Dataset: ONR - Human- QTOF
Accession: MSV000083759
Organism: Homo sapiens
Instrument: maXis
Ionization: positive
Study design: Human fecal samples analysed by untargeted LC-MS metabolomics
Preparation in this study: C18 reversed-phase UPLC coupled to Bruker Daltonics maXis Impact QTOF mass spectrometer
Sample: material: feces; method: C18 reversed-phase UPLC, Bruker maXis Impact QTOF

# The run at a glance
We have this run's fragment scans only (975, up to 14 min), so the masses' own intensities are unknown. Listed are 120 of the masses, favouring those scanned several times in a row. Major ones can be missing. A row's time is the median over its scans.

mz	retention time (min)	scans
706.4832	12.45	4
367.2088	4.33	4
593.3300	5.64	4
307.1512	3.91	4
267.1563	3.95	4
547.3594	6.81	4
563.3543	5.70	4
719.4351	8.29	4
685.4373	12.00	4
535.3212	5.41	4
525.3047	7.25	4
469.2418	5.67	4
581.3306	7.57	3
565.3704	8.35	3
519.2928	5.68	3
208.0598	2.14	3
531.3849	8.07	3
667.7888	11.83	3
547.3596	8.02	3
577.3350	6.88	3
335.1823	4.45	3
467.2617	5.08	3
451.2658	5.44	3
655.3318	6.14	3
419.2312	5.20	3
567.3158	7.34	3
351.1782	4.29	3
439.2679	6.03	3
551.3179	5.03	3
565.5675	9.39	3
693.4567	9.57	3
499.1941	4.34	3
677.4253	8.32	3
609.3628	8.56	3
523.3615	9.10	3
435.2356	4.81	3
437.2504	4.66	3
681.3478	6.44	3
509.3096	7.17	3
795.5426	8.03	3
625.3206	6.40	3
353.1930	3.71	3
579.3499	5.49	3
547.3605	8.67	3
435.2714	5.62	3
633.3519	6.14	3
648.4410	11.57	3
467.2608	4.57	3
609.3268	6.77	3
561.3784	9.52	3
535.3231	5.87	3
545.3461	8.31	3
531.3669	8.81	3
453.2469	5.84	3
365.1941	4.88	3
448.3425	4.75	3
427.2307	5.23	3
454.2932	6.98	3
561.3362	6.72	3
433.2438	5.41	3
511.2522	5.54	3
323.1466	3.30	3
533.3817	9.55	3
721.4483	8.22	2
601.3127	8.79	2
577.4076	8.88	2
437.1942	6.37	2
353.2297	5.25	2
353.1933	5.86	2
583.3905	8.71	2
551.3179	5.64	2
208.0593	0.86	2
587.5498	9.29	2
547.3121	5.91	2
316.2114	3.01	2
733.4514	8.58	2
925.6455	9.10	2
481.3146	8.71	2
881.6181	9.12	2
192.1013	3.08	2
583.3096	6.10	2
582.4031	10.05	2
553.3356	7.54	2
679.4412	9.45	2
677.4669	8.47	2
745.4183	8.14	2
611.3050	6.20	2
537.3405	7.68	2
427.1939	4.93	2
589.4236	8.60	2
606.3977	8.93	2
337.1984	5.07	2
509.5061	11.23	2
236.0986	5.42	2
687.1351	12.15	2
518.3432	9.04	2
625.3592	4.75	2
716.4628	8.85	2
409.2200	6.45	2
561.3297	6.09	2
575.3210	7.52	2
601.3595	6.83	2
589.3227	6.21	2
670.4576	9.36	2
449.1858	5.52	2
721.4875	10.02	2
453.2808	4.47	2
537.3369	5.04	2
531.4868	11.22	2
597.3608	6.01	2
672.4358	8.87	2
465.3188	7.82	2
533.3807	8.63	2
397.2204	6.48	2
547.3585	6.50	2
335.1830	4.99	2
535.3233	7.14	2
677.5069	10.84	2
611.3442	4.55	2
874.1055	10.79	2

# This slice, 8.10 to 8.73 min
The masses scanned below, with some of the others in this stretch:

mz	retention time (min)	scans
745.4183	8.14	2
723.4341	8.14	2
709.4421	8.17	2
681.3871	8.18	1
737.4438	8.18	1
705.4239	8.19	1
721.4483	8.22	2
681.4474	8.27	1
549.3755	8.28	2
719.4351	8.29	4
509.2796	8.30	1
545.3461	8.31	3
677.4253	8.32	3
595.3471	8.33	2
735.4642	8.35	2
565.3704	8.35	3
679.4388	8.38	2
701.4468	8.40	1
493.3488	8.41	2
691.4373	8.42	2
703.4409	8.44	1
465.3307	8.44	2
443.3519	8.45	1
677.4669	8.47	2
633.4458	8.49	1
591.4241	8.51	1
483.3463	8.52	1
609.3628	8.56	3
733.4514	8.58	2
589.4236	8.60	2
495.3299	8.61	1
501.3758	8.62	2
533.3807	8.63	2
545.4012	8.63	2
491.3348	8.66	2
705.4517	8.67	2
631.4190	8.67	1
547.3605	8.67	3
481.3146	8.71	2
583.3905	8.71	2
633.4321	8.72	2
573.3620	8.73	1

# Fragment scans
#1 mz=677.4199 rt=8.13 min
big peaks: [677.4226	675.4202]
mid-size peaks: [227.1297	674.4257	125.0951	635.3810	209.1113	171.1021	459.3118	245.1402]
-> Low-mass fragments fit 171.1021 C9H15O3+. No formula scored well. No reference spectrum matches.

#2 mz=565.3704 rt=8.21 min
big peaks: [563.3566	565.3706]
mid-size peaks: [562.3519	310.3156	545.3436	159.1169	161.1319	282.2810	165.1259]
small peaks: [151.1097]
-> Low-mass fragments fit 161.1319 C12H17+, 159.1169 C12H15+. No formula scored well. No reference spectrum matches.

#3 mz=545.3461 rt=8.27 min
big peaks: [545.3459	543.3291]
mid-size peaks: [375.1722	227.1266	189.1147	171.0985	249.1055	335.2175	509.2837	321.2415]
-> Ion formula probably C32H49O7+. This scan alone may not settle the call.

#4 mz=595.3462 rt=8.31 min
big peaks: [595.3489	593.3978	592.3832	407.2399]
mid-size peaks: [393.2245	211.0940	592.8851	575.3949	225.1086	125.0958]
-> Low-mass fragments fit 125.0958 C8H13O+. No formula scored well. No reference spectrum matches.

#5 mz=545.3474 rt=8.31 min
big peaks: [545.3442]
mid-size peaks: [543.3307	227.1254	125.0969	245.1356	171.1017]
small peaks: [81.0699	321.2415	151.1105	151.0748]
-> Ion formula probably C32H49O7+. This scan alone may not settle the call.

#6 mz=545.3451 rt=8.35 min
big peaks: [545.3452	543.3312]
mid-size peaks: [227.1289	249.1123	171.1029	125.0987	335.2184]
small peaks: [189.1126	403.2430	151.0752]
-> Ion formula probably C30H50NaO7+.

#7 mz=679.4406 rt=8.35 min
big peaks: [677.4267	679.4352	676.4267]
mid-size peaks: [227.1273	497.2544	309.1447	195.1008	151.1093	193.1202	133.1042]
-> No formula scored well. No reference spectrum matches.

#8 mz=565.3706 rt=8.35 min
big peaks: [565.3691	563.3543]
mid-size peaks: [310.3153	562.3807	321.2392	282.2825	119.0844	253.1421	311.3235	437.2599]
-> Ion formula probably C30H54NaO8+.

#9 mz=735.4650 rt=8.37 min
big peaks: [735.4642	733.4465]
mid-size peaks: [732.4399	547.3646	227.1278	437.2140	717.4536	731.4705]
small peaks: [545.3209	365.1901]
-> No formula scored well. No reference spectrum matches.

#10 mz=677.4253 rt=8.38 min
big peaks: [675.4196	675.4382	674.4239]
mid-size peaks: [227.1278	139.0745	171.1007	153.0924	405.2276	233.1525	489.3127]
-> No formula scored well. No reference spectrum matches.

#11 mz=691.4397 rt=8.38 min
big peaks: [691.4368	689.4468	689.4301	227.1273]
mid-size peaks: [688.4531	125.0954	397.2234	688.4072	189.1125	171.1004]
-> No formula scored well. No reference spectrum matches.

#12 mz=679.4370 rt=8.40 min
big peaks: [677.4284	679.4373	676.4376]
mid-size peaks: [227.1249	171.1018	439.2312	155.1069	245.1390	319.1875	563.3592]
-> Low-mass fragments fit 171.1018 C9H15O3+, 155.1069 C9H15O2+. No formula scored well. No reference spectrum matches.

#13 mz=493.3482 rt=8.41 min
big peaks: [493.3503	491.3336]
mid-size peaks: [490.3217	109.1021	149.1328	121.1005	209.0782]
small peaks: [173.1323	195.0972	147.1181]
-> Low-mass fragments fit 173.1323 C13H17+, 149.1328 C11H17+, 121.1005 C9H13+. No formula scored well. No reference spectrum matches.

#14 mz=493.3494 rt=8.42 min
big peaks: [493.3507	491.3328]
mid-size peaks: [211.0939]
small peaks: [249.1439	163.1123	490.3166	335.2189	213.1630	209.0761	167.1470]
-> Ion formula probably C27H50NaO6+.

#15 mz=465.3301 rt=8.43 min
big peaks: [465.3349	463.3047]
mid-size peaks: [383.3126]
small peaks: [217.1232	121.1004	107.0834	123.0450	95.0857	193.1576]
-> Low-mass fragments fit 121.1004 C9H13+, 95.0857 C7H11+. No formula scored well. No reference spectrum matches.

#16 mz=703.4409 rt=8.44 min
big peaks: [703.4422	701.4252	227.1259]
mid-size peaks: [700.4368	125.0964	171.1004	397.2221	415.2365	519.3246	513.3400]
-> Low-mass fragments fit 125.0964 C8H13O+. No formula scored well. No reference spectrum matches.

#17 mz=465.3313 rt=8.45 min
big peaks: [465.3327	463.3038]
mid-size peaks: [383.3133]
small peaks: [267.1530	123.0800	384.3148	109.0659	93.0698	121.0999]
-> Ion formula probably C29H46NaO3+. This ion alone may not settle the call.

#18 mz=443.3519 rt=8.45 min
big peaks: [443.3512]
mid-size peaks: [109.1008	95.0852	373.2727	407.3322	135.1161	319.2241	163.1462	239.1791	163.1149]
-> The ion is C29H47O3+.
Fragment ions:
- 443.3512 precursor
- 407.3322 C29H43O+ loss of 2 H2O
- 373.2727 C24H37O3+ loss of C5H10
- 239.1791 C18H23+
- 135.1161 C10H15+
- 109.1008 C8H13+
- 95.0852 C7H11+
Chance of each structure for C29H46O3 [M+H]+:
- 7-dehydroporiferasterol peroxide, CCC(C=CC(C)C1CCC2C1(C)CCC1C23C=CC2(CC(O)CCC12C)OO3)C(C)C: 0.15
- CC(=CC(C)C1CCC2C1(C)CCC1C23C=CC2(CC(O)CCC12C)OO3)C(C)C(C)C: 0.04
- something else: 0.81

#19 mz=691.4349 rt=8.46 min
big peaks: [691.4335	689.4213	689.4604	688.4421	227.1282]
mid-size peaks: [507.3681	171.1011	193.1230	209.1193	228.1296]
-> No formula scored well. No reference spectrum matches.

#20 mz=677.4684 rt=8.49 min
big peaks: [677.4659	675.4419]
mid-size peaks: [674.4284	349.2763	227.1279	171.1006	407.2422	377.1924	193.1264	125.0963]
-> Low-mass fragments fit 125.0963 C8H13O+. No formula scored well. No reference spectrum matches.

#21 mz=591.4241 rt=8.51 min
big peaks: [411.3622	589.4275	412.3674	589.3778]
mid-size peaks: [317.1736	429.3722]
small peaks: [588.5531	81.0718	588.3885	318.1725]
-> Ion C35H59O7+, likely [M+H]+ of C35H58O7; structure open.
Fragment ions:
- 429.3722 C29H49O2+
- 411.3622 C29H47O+
- 317.1736 C19H25O4+
Chance of each structure for C35H58O7 [M+H]+:
- CCC(CCC(C)C1CCC2C3C(=O)C=C4CC(OC5OC(CO)C(O)C(O)C5O)CCC4(C)C3CCC12C)C(C)C: 0.47
- something else: 0.53

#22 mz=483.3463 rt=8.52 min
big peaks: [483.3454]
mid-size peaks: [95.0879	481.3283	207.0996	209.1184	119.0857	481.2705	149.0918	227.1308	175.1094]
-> Ion formula probably C31H47O4+. This scan alone may not settle the call.

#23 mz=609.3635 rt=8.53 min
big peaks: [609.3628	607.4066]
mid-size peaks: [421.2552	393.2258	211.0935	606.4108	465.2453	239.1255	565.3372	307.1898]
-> No formula scored well. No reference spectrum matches.

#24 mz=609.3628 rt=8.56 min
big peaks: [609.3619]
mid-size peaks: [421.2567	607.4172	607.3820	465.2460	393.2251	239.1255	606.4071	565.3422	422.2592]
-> No formula scored well. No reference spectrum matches.

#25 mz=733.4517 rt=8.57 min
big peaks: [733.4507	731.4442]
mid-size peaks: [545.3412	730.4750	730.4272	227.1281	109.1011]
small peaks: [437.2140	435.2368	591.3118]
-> Low-mass fragments fit 109.1011 C8H13+. No formula scored well. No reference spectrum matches.

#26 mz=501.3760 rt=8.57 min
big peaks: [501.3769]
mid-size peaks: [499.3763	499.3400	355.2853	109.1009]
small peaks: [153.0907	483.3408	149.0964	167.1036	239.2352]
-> Low-mass fragments fit 149.0964 C10H13O+, 109.1009 C8H13+. No formula scored well. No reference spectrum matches.

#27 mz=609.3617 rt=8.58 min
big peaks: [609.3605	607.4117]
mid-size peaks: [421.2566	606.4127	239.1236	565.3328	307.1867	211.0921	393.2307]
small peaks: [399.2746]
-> No formula scored well. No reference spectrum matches.

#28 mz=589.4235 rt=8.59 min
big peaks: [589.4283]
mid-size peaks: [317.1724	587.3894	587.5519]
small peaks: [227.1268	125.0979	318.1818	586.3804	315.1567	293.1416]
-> No formula scored well. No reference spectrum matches.

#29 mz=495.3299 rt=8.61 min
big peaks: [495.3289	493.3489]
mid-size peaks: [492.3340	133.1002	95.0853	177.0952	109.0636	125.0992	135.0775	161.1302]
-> Low-mass fragments fit 133.1002 C10H13+, 95.0853 C7H11+. No formula scored well. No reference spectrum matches.

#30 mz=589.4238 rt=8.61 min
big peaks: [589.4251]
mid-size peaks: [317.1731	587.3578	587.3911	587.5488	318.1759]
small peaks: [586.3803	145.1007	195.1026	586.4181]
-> Low-mass fragments fit 145.1007 C11H13+. No formula scored well. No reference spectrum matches.

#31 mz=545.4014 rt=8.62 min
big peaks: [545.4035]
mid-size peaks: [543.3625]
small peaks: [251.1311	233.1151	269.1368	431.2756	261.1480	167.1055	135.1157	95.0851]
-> Low-mass fragments fit 95.0851 C7H11+. No formula scored well. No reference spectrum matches.

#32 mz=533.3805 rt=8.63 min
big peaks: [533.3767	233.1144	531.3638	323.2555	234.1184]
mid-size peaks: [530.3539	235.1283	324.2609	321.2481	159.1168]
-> Low-mass fragments fit 159.1168 C12H15+. No formula scored well. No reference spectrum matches.

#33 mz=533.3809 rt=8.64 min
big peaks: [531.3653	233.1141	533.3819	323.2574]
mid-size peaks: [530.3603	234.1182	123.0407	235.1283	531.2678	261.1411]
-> Ion formula probably C30H54NaO6+.

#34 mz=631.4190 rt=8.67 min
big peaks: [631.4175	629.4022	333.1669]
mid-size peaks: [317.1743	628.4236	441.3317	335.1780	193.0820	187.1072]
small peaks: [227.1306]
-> No formula scored well. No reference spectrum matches.

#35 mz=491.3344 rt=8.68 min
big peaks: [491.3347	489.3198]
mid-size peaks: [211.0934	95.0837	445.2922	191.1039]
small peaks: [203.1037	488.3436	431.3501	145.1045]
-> Ion formula probably C27H48NaO6+.

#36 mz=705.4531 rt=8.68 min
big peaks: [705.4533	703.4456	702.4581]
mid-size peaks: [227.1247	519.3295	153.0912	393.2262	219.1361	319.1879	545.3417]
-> Low-mass fragments fit 153.0912 C9H13O2+. No formula scored well. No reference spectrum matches.

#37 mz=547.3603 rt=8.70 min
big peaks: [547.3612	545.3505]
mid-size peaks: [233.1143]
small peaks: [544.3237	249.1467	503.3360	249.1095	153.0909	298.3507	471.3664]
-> Ion formula probably C30H52NaO7+.

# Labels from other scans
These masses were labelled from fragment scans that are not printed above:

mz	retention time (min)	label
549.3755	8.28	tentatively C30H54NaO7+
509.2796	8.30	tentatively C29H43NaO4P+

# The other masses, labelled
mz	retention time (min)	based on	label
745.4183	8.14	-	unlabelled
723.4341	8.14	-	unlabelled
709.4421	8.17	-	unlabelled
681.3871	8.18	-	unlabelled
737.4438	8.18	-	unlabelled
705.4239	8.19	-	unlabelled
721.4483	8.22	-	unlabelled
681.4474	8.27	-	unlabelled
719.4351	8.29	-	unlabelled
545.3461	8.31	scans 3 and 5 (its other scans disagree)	tentatively C32H49O7+
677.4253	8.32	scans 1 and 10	unlabelled
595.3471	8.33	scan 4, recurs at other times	unlabelled (perhaps background, or a peak's tail)
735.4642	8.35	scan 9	unlabelled
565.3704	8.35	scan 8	tentatively C30H54NaO8+
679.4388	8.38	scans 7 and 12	unlabelled
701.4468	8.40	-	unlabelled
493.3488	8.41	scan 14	tentatively C27H50NaO6+
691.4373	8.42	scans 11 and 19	unlabelled
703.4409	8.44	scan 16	unlabelled
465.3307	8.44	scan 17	tentatively C29H46NaO3+
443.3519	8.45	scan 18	C29H47O3+
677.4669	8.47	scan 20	unlabelled
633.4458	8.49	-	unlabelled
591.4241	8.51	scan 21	probably C35H58O7 [M+H]+
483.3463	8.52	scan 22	tentatively C31H47O4+
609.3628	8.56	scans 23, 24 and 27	unlabelled
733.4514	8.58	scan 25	unlabelled
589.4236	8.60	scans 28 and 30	unlabelled
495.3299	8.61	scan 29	unlabelled
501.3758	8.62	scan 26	unlabelled
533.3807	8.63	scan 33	tentatively C30H54NaO6+
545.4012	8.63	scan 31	unlabelled
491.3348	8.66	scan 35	tentatively C27H48NaO6+
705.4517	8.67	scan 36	unlabelled
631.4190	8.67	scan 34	unlabelled
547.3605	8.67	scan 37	tentatively C30H52NaO7+
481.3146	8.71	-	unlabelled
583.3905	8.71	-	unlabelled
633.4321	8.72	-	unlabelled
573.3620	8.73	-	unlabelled